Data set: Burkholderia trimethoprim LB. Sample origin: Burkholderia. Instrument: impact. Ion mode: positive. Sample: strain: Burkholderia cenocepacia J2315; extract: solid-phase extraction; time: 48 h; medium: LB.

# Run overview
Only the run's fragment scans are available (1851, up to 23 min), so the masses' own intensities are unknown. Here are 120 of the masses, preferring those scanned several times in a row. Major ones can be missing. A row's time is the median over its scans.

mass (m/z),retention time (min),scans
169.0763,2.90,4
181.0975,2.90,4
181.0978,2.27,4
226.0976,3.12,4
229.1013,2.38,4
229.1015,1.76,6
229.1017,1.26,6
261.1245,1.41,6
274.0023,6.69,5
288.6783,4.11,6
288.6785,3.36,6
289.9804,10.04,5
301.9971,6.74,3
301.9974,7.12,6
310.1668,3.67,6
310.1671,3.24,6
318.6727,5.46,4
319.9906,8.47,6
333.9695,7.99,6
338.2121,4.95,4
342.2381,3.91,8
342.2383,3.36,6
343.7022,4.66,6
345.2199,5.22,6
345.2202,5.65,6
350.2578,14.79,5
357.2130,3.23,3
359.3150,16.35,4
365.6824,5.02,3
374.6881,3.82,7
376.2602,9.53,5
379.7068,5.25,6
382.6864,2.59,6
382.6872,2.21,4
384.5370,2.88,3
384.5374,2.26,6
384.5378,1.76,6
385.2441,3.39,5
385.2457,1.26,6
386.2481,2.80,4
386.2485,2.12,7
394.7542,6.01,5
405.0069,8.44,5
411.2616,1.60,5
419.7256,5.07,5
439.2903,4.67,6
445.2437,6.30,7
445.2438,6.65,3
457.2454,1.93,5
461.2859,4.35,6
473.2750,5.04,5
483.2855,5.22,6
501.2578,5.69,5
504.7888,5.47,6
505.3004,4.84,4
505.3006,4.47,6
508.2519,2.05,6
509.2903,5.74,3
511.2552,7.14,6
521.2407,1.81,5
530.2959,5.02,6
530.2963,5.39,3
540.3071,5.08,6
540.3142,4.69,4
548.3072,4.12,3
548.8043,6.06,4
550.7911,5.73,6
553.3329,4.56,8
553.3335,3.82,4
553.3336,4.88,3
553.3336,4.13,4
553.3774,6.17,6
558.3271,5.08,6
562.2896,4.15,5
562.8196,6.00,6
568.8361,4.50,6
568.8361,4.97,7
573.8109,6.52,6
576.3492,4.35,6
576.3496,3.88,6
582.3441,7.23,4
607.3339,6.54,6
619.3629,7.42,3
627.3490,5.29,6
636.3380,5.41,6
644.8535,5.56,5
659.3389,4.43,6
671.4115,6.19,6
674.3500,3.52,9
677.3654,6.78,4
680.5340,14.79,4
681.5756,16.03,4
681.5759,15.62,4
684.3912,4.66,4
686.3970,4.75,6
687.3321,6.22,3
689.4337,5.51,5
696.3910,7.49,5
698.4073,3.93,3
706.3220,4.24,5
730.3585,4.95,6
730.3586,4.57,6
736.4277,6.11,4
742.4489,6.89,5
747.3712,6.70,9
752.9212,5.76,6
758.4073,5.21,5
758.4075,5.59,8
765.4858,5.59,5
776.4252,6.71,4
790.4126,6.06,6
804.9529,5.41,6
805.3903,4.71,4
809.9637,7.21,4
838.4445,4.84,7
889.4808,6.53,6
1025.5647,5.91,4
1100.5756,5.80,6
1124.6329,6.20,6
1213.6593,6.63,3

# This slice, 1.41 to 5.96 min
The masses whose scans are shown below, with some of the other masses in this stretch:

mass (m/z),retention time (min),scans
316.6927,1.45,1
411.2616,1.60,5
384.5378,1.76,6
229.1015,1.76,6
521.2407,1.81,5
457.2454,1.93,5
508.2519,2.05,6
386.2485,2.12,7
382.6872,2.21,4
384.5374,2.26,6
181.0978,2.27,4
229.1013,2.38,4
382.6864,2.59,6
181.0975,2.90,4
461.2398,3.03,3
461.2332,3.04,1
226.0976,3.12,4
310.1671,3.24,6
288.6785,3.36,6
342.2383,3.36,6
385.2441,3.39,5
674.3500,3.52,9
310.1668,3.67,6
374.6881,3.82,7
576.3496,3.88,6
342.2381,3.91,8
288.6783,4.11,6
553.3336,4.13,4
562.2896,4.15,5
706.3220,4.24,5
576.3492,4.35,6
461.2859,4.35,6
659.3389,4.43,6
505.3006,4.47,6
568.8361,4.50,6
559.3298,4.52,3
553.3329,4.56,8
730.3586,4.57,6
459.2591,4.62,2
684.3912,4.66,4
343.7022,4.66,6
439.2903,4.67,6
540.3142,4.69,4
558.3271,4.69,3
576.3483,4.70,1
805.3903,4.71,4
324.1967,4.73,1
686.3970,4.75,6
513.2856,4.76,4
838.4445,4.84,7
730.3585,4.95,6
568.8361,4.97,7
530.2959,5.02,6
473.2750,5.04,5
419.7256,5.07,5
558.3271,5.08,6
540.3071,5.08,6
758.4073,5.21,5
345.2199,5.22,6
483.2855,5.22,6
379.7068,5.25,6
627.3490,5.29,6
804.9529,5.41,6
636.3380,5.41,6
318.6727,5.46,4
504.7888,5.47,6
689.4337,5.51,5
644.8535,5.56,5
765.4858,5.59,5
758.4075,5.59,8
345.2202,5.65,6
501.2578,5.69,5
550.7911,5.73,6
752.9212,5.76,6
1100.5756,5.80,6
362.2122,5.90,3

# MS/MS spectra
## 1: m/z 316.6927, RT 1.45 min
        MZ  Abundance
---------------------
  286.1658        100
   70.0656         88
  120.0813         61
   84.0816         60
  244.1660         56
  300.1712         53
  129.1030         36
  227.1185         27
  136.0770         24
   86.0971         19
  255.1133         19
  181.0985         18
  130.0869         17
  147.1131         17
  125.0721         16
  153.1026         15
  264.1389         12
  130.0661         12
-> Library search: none. Formula: undetermined. Low-mass fragments fit 86.0971 C5H12N+, 84.0816 C5H10N+, 70.0656 C4H8N+. Commonly read as 86.0971 (leucine or isoleucine immonium), 84.0816 (lysine or pipecolate immonium), 70.0656 (proline immonium), though other structures fit.

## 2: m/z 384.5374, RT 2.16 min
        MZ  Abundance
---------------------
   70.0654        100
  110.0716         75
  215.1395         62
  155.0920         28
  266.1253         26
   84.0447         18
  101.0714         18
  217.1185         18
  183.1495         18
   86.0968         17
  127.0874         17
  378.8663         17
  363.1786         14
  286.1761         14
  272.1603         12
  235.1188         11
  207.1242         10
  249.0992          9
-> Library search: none. Formula: undetermined. Low-mass fragments fit 101.0714 C4H9N2O+, 86.0968 C5H12N+, 84.0447 C4H6NO+, 70.0654 C4H8N+. Commonly read as 86.0968 (leucine or isoleucine immonium), 84.0447 (glutamate or glutamine fragment), 70.0654 (proline immonium), though other structures fit.

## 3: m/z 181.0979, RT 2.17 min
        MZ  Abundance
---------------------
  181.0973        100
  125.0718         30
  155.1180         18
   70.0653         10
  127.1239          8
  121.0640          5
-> Best ion formula, uncertain: C9H13N2O2+. Possibly formed in the source. Confidence 0.77.
Peak assignments: 181.0973 precursor; 125.0718 C6H9N2O+; 121.0640 C8H9O+; 70.0653 C4H8N+

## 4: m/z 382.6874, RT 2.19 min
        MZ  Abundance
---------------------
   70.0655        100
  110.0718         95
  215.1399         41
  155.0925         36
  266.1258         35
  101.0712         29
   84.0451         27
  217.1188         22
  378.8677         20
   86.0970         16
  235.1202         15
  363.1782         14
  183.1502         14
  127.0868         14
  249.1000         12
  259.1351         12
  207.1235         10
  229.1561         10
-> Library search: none. Formula: undetermined. Low-mass fragments fit 101.0712 C4H9N2O+, 86.0970 C5H12N+, 84.0451 C4H6NO+, 70.0655 C4H8N+. Commonly read as 86.0970 (leucine or isoleucine immonium), 84.0451 (glutamate or glutamine fragment), 70.0655 (proline immonium), though other structures fit.

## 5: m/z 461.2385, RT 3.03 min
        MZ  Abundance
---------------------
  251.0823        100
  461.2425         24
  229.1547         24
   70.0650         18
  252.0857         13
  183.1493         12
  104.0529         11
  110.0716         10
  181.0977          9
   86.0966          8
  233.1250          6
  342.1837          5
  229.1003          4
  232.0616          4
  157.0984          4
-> Likely formula C20H36N4O6S ([M+H]+, ion C20H37N4O6S+). A better scan would help confirm this. Confidence 0.89.
Peak assignments: 461.2425 precursor; 233.1250 C8H17N4O4+; 229.1547 C11H21N2O3+; 181.0977 C9H13N2O2+; 110.0716 C5H8N3+; 104.0529 C4H10NS+; 86.0966 C5H12N+; 70.0650 C4H8N+
Structure candidates for C20H36N4O6S [M+H]+, most likely first: CCC(C)C(NC(=O)C1CCCN1C(=O)C(CCSC)NC(=O)C(N)C(C)O)C(=O)O (in silico), p=0.09; CSCCC(NC(=O)C(N)C(C)O)C(=O)N1CCCC1C(=O)NC(CC(C)C)C(=O)O (in silico), p=0.04; other, p=0.87

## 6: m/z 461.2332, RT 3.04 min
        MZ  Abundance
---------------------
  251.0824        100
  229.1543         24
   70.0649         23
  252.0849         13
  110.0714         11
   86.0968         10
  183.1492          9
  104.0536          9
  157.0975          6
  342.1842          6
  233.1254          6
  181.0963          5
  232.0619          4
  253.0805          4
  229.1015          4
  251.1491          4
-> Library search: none. Formula: undetermined. Low-mass fragments fit 86.0968 C5H12N+, 70.0649 C4H8N+. Commonly read as 70.0649 (proline immonium), though other structures fit.

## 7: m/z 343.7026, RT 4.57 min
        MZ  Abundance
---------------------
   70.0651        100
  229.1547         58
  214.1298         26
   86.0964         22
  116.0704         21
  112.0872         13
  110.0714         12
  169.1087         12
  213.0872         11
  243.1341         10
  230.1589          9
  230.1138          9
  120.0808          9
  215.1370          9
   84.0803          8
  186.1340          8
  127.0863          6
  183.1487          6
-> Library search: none. Formula: undetermined. Low-mass fragments fit 116.0704 C5H10NO2+, 86.0964 C5H12N+, 84.0803 C5H10N+, 70.0651 C4H8N+. Commonly read as 86.0964 (leucine or isoleucine immonium), 70.0651 (proline immonium), though other structures fit.

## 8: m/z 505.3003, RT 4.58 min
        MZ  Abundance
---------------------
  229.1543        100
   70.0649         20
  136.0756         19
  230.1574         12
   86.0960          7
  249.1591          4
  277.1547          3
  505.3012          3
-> Tentatively CCC(C)C(NC(=O)C1CCCN1C(=O)C(NC(=O)C(N)Cc1ccc(O)cc1)C(C)CC)C(=O)O or a related isomer (C26H40N4O6, [M+H]+). Confidence 0.53.
Peak assignments: 505.3012 precursor; 249.1591 C14H21N2O2+; 229.1543 C11H21N2O3+; 136.0756 C8H10NO+; 86.0960 C5H12N+; 70.0649 C4H8N+

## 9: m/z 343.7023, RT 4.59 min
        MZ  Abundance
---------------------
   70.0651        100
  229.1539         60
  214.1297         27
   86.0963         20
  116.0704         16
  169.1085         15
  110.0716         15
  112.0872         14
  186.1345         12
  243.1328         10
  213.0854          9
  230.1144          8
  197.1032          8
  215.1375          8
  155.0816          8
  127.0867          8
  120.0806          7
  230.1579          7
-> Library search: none. Formula: undetermined. Low-mass fragments fit 116.0704 C5H10NO2+, 86.0963 C5H12N+, 70.0651 C4H8N+. Commonly read as 86.0963 (leucine or isoleucine immonium), 70.0651 (proline immonium), though other structures fit.

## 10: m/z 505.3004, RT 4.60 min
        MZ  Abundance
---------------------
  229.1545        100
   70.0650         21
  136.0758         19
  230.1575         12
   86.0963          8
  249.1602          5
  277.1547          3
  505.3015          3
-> Tentatively CCC(C)C(NC(=O)C1CCCN1C(=O)C(NC(=O)C(N)Cc1ccc(O)cc1)C(C)CC)C(=O)O or a related isomer (C26H40N4O6, [M+H]+). Confidence 0.53.
Peak assignments: 505.3015 precursor; 249.1602 C14H21N2O2+; 229.1545 C11H21N2O3+; 136.0758 C8H10NO+; 86.0963 C5H12N+; 70.0650 C4H8N+

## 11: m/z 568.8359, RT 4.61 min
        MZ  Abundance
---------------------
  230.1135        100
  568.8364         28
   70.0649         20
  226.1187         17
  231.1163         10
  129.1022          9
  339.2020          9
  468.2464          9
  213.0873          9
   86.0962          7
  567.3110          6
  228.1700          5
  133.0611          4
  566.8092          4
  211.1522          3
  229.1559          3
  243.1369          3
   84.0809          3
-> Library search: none. Formula: undetermined. Low-mass fragments fit 86.0962 C5H12N+, 70.0649 C4H8N+. Commonly read as 70.0649 (proline immonium), though other structures fit.

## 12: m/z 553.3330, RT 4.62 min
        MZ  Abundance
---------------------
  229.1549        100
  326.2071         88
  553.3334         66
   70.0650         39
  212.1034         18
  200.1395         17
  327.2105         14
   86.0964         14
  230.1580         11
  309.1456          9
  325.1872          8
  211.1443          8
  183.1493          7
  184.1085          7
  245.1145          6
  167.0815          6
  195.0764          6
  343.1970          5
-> Likely formula C26H44N6O7 ([M+H]+, ion C26H45N6O7+). Confidence 0.99.
Peak assignments: 553.3334 precursor; 325.1872 C15H25N4O4+; 309.1456 C15H21N2O5+; 229.1549 C11H21N2O3+; 212.1034 C9H14N3O3+; 211.1443 C11H19N2O2+; 200.1395 C9H18N3O2+; 195.0764 C9H11N2O3+; 184.1085 C8H14N3O2+; 167.0815 C8H11N2O2+; 86.0964 C5H12N+; 70.0650 C4H8N+

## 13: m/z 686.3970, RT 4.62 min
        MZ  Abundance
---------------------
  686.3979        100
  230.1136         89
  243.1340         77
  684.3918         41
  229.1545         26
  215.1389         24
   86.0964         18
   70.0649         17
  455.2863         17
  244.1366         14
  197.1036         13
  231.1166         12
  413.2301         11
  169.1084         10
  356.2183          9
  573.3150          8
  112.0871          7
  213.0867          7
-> Likely formula C33H51N9O7 ([M+H]+, ion C33H52N9O7+). Confidence 0.89.
Peak assignments: 169.1084 C7H13N4O+; 112.0871 C5H10N3+; 86.0964 C5H12N+; 70.0649 C4H8N+
Structure candidates for C33H51N9O7 [M+H]+, most likely first: CCC(C)C(NC(=O)C1CCCN1C(=O)C(Cc1ccccc1)NC(=O)C1CCCN1C(=O)CNC(=O)C(N)CCCNC(=N)N)C(=O)O, p=0.47; other, p=0.53

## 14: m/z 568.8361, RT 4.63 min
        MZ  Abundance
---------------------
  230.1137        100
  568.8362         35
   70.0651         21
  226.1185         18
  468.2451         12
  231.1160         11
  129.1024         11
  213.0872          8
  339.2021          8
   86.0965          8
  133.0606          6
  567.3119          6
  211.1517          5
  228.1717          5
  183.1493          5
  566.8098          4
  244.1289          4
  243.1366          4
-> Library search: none. Formula: undetermined. Low-mass fragments fit 86.0965 C5H12N+, 70.0651 C4H8N+. Commonly read as 70.0651 (proline immonium), though other structures fit.

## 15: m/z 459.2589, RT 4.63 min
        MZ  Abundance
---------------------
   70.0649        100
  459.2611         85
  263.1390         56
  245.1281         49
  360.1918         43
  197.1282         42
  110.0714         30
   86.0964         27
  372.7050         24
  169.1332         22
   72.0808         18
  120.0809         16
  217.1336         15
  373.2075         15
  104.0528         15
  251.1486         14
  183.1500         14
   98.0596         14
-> Likely formula C24H34N4O5 ([M+H]+, ion C24H35N4O5+). Confidence 1.00.
Peak assignments: 459.2611 precursor; 360.1918 C19H26N3O4+; 263.1390 C14H19N2O3+; 245.1281 C14H17N2O2+; 217.1336 C13H17N2O+; 197.1282 C10H17N2O2+; 169.1332 C9H17N2O+; 110.0714 C5H8N3+; 98.0596 C5H8NO+; 86.0964 C5H12N+; 72.0808 C4H10N+; 70.0649 C4H8N+
Structure candidates for C24H34N4O5 [M+H]+, most likely first: CC(C)C(N)C(=O)N1CCCC1C(=O)NC(Cc1ccccc1)C(=O)N1CCCC1C(=O)O (in silico), p=0.13; CC(C)C(N)C(=O)N1CCCC1C(=O)N1CCCC1C(=O)NC(Cc1ccccc1)C(=O)O (in silico), p=0.03; other, p=0.84

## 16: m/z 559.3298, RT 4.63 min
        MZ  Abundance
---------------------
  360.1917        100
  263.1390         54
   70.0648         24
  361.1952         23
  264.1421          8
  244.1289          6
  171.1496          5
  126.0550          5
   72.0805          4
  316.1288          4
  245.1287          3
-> Tentatively CC(C)C(N)C(=O)NC(C(=O)N1CCCC1C(=O)N1CCCC1C(=O)NC(Cc1ccccc1)C(=O)O)C(C)C or a related isomer (C29H43N5O6, [M+H]+). The selected precursor is its M+1 isotope peak. Confidence 0.69.

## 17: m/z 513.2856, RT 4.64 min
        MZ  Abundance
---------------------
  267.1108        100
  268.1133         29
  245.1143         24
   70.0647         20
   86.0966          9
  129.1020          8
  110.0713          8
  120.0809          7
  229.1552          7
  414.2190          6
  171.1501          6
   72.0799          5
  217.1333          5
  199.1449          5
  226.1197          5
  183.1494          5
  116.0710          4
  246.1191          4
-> Best ion formula, uncertain: C26H37N6O5+. This spectrum alone may not be enough to confirm it. Confidence 0.69.
Peak assignments: 229.1552 C11H21N2O3+; 226.1197 C10H16N3O3+; 217.1333 C13H17N2O+; 199.1449 C10H19N2O2+; 171.1501 C9H19N2O+; 129.1020 C6H13N2O+; 116.0710 C5H10NO2+; 110.0713 C5H8N3+; 86.0966 C5H12N+; 72.0799 C4H10N+; 70.0647 C4H8N+
Structure candidates for C26H36N6O5 [M+H]+, most likely first: Angiotensin I/II (5-8), CCC(C)C(N)C(=O)NC(Cc1cnc[nH]1)C(=O)N1CCCC1C(=O)NC(Cc1ccccc1)C(=O)O, p=0.34; CC(C)CC(N)C(=O)NC(Cc1cnc[nH]1)C(=O)N1CCCC1C(=O)NC(Cc1ccccc1)C(=O)O (in silico), p=0.03; other, p=0.63

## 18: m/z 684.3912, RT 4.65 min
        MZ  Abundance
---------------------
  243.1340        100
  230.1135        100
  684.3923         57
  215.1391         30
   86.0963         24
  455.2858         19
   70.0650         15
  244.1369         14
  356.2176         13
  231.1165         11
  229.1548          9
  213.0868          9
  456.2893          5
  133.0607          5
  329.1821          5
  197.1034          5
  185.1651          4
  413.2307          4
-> Likely formula C31H53N7O10 ([M+H]+, ion C31H54N7O10+). Confidence 0.95.
Peak assignments: 684.3923 precursor; 229.1548 C11H21N2O3+; 215.1391 C10H19N2O3+; 185.1651 C10H21N2O+; 133.0607 C4H9N2O3+; 86.0963 C5H12N+; 70.0650 C4H8N+

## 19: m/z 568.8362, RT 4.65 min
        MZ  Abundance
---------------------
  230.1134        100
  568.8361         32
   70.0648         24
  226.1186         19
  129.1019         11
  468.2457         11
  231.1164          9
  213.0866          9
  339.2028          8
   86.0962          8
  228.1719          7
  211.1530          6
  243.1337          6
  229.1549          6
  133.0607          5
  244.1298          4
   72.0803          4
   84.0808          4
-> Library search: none. Formula: undetermined. Low-mass fragments fit 86.0962 C5H12N+, 70.0648 C4H8N+. Commonly read as 70.0648 (proline immonium), though other structures fit.

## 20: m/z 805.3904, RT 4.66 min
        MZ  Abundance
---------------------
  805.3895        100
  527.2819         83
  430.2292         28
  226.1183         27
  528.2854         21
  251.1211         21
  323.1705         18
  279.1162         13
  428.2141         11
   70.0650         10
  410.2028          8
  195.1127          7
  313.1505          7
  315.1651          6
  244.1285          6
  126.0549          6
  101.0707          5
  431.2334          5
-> Likely formula C37H56N8O10S ([M+H]+, ion C37H57N8O10S+). Confidence 0.90.
Peak assignments: 805.3895 precursor; 244.1285 C10H18N3O4+; 226.1183 C10H16N3O3+; 126.0549 C6H8NO2+; 101.0707 C4H9N2O+; 70.0650 C4H8N+
Structure candidates for C37H56N8O10S [M+H]+, most likely first: CSCCC(N)C(=O)NC(Cc1ccccc1)C(=O)N1CCCC1C(=O)N1CCCC1C(=O)NC(CCC(N)=O)C(=O)NC(CO)C(=O)NC(C(=O)O)C(C)C (in silico), p=0.19; other, p=0.81

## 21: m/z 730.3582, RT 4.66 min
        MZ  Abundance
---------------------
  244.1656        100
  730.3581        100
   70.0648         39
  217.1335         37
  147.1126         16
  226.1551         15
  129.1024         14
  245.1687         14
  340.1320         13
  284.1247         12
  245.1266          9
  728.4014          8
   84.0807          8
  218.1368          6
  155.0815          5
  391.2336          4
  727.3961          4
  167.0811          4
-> Likely formula C35H51N7O8S ([M+H]+, ion C35H52N7O8S+). Confidence 0.98. Likely class: Carboxylic acids and derivatives.
Peak assignments: 730.3581 precursor; 244.1656 C11H22N3O3+; 226.1551 C11H20N3O2+; 217.1335 C13H17N2O+; 167.0811 C8H11N2O2+; 155.0815 C7H11N2O2+; 147.1126 C6H15N2O2+; 129.1024 C6H13N2O+; 84.0807 C5H10N+; 70.0648 C4H8N+

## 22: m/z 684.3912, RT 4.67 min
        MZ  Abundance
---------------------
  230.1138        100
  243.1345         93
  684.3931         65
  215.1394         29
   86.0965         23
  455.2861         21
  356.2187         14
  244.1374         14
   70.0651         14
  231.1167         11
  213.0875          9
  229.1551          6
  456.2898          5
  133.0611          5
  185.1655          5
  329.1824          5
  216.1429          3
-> Likely formula C31H53N7O10 ([M+H]+, ion C31H54N7O10+). Confidence 0.96.
Peak assignments: 684.3931 precursor; 229.1551 C11H21N2O3+; 215.1394 C10H19N2O3+; 185.1655 C10H21N2O+; 133.0611 C4H9N2O3+; 86.0965 C5H12N+; 70.0651 C4H8N+

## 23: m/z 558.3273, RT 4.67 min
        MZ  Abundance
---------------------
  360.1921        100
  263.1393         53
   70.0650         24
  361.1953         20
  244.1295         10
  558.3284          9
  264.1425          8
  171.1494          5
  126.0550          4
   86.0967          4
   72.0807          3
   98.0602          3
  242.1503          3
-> [M+H]+ of C29H43N5O6; probably CC(C)C(N)C(=O)NC(C(=O)N1CCCC1C(=O)N1CCCC1C(=O)NC(Cc1ccccc1)C(=O)O)C(C)C or a near isomer. Confidence 0.79.
Peak assignments: 558.3284 precursor; 263.1393 C14H19N2O3+; 244.1295 C10H18N3O4+; 171.1494 C9H19N2O+; 70.0650 C4H8N+

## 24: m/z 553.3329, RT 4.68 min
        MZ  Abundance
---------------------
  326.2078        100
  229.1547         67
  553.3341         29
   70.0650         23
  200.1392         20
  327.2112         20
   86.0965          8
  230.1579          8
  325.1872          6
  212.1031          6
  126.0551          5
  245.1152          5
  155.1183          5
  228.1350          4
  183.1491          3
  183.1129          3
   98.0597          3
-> Tentatively CCC(C)C(NC(=O)C(N)CC(N)=O)C(=O)N1CCCC1C(=O)N1CCCC1C(=O)NC(CC(C)C)C(=O)O or a related isomer (C26H44N6O7, [M+H]+). Confidence 0.53. Likely class: Polypeptides.
Peak assignments: 553.3341 precursor; 326.2078 C16H28N3O4+; 325.1872 C15H25N4O4+; 229.1547 C11H21N2O3+; 228.1350 C10H18N3O3+; 212.1031 C9H14N3O3+; 200.1392 C9H18N3O2+; 155.1183 C8H15N2O+; 126.0551 C6H8NO2+; 86.0965 C5H12N+; 70.0650 C4H8N+

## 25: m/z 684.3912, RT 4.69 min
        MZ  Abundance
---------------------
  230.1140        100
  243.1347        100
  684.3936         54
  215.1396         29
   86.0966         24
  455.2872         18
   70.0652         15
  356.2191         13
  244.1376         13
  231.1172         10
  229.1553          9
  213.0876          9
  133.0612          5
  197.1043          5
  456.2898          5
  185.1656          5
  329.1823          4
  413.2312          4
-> Likely formula C31H53N7O10 ([M+H]+, ion C31H54N7O10+). Confidence 0.95.
Peak assignments: 684.3936 precursor; 229.1553 C11H21N2O3+; 215.1396 C10H19N2O3+; 185.1656 C10H21N2O+; 133.0612 C4H9N2O3+; 86.0966 C5H12N+; 70.0652 C4H8N+

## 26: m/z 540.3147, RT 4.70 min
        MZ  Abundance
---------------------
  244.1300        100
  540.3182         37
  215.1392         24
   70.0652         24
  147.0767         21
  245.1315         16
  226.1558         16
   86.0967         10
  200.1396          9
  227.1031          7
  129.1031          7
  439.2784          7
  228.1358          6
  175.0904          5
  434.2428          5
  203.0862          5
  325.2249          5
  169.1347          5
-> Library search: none. Formula: undetermined. Low-mass fragments fit 86.0967 C5H12N+, 70.0652 C4H8N+. Commonly read as 70.0652 (proline immonium), though other structures fit.

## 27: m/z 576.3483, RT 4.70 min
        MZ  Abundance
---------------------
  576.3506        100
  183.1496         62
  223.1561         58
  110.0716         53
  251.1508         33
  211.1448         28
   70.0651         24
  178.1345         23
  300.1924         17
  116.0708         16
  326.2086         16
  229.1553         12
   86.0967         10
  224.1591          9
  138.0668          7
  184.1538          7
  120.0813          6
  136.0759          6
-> Likely formula C28H45N7O6 ([M+H]+, ion C28H46N7O6+). Confidence 0.98.
Peak assignments: 576.3506 precursor; 229.1553 C11H21N2O3+; 211.1448 C11H19N2O2+; 178.1345 C10H16N3+; 138.0668 C6H8N3O+; 136.0759 C8H10NO+; 116.0708 C5H10NO2+; 110.0716 C5H8N3+; 86.0967 C5H12N+; 70.0651 C4H8N+

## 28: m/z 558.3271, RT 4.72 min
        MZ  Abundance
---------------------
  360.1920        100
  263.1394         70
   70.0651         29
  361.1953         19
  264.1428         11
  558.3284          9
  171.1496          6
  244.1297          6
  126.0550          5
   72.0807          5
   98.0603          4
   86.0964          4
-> [M+H]+ of C29H43N5O6; probably CC(C)C(N)C(=O)NC(C(=O)N1CCCC1C(=O)N1CCCC1C(=O)NC(Cc1ccccc1)C(=O)O)C(C)C or a near isomer. Confidence 0.79. Likely class: Polypeptides.
Peak assignments: 558.3284 precursor; 263.1394 C14H19N2O3+; 244.1297 C10H18N3O4+; 171.1496 C9H19N2O+; 126.0550 C6H8NO2+; 72.0807 C4H10N+; 70.0651 C4H8N+

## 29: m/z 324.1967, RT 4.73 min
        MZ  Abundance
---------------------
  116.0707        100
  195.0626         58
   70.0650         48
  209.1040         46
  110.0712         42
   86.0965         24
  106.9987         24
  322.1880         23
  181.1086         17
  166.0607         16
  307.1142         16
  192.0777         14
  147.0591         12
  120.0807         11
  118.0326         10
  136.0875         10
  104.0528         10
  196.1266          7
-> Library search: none. Formula: undetermined. Low-mass fragments fit 116.0707 C5H10NO2+, 86.0965 C5H12N+, 70.0650 C4H8N+. Commonly read as 86.0965 (leucine or isoleucine immonium), 70.0650 (proline immonium), though other structures fit.

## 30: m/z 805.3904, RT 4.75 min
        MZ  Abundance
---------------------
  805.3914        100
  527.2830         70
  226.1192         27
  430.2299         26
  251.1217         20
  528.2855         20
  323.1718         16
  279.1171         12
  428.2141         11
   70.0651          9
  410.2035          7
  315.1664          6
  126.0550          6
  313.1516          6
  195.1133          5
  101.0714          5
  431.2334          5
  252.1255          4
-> Likely formula C37H56N8O10S ([M+H]+, ion C37H57N8O10S+). Confidence 0.90.
Peak assignments: 805.3914 precursor; 226.1192 C10H16N3O3+; 126.0550 C6H8NO2+; 101.0714 C4H9N2O+; 70.0651 C4H8N+
Structure candidates for C37H56N8O10S [M+H]+, most likely first: CSCCC(N)C(=O)NC(Cc1ccccc1)C(=O)N1CCCC1C(=O)N1CCCC1C(=O)NC(CCC(N)=O)C(=O)NC(CO)C(=O)NC(C(=O)O)C(C)C (in silico), p=0.19; other, p=0.81

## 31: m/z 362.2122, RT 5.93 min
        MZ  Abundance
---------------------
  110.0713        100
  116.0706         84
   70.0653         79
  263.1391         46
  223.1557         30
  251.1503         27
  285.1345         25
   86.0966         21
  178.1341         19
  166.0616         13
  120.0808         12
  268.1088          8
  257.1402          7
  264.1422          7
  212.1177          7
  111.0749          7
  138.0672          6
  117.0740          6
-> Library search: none. Formula: undetermined. Low-mass fragments fit 116.0706 C5H10NO2+, 86.0966 C5H12N+, 70.0653 C4H8N+. Commonly read as 86.0966 (leucine or isoleucine immonium), 70.0653 (proline immonium), though other structures fit.

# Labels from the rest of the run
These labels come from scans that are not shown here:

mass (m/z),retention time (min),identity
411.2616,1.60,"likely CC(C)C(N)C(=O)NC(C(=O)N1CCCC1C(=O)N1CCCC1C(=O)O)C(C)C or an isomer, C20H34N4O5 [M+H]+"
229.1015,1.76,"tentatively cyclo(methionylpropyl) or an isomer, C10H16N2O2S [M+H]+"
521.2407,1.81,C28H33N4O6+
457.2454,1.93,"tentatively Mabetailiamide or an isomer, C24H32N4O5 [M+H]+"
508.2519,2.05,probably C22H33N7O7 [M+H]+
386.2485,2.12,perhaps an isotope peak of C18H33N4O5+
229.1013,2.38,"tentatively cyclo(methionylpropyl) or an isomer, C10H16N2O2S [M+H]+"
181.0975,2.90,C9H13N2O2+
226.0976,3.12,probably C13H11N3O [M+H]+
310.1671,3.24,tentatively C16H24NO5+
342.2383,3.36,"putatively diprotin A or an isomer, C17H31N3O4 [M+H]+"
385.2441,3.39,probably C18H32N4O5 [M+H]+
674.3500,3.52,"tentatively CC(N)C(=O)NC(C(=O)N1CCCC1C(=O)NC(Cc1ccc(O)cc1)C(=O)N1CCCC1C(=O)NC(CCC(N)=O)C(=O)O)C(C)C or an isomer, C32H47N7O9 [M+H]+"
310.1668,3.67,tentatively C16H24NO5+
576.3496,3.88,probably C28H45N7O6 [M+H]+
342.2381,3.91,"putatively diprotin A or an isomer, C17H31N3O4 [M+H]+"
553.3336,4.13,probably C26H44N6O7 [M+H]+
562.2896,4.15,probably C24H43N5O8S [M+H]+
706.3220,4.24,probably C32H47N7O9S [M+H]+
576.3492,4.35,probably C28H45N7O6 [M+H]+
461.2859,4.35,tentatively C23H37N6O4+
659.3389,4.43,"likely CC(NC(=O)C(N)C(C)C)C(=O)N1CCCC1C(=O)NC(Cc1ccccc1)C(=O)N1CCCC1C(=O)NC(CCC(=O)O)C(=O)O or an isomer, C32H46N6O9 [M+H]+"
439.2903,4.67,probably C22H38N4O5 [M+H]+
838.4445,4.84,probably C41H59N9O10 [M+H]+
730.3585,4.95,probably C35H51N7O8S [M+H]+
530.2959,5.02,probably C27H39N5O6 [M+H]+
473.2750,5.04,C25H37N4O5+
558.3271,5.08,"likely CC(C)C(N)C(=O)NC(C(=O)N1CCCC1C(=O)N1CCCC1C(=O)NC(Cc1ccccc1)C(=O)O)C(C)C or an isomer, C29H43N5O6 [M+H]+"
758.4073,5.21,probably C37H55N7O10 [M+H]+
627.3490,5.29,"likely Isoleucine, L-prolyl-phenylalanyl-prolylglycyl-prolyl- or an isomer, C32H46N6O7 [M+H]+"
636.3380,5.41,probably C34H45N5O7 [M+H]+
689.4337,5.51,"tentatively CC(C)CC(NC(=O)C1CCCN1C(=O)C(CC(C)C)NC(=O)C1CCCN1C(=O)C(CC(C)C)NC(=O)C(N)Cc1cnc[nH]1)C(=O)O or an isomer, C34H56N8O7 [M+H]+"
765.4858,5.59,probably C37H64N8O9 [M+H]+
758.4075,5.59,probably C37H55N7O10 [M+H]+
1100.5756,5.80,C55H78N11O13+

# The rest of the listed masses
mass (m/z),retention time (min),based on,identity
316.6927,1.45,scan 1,not assigned
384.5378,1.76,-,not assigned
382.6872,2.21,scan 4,not assigned
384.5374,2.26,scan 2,not assigned
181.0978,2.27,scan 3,tentatively C9H13N2O2+
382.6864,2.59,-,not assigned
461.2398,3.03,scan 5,probably C20H36N4O6S [M+H]+
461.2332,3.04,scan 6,not assigned
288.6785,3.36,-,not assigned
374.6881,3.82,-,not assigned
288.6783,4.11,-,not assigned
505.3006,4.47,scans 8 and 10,"tentatively CCC(C)C(NC(=O)C1CCCN1C(=O)C(NC(=O)C(N)Cc1ccc(O)cc1)C(C)CC)C(=O)O or an isomer, C26H40N4O6 [M+H]+"
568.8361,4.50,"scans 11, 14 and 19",not assigned
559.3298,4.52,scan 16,perhaps an isotope peak of C29H44N5O6+
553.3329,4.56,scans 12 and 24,"tentatively CCC(C)C(NC(=O)C(N)CC(N)=O)C(=O)N1CCCC1C(=O)N1CCCC1C(=O)NC(CC(C)C)C(=O)O or an isomer, C26H44N6O7 [M+H]+"
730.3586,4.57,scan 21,probably C35H51N7O8S [M+H]+
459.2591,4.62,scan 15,probably C24H34N4O5 [M+H]+
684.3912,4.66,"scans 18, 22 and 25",probably C31H53N7O10 [M+H]+
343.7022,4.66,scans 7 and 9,not assigned
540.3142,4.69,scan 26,not assigned
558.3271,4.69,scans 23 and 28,"likely CC(C)C(N)C(=O)NC(C(=O)N1CCCC1C(=O)N1CCCC1C(=O)NC(Cc1ccccc1)C(=O)O)C(C)C or an isomer, C29H43N5O6 [M+H]+"
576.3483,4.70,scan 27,probably C28H45N7O6 [M+H]+
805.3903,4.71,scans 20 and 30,probably C37H56N8O10S [M+H]+
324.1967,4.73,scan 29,not assigned
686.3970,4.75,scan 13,probably C33H51N9O7 [M+H]+
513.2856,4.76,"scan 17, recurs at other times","tentatively C26H37N6O5+ (perhaps background, or a peak's tail)"
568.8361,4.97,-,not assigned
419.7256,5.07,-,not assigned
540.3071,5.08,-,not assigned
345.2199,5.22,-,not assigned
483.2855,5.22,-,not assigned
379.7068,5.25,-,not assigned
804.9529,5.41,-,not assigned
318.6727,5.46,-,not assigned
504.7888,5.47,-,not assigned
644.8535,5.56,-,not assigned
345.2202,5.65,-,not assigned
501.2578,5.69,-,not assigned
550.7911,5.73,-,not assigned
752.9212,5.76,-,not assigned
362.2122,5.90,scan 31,not assigned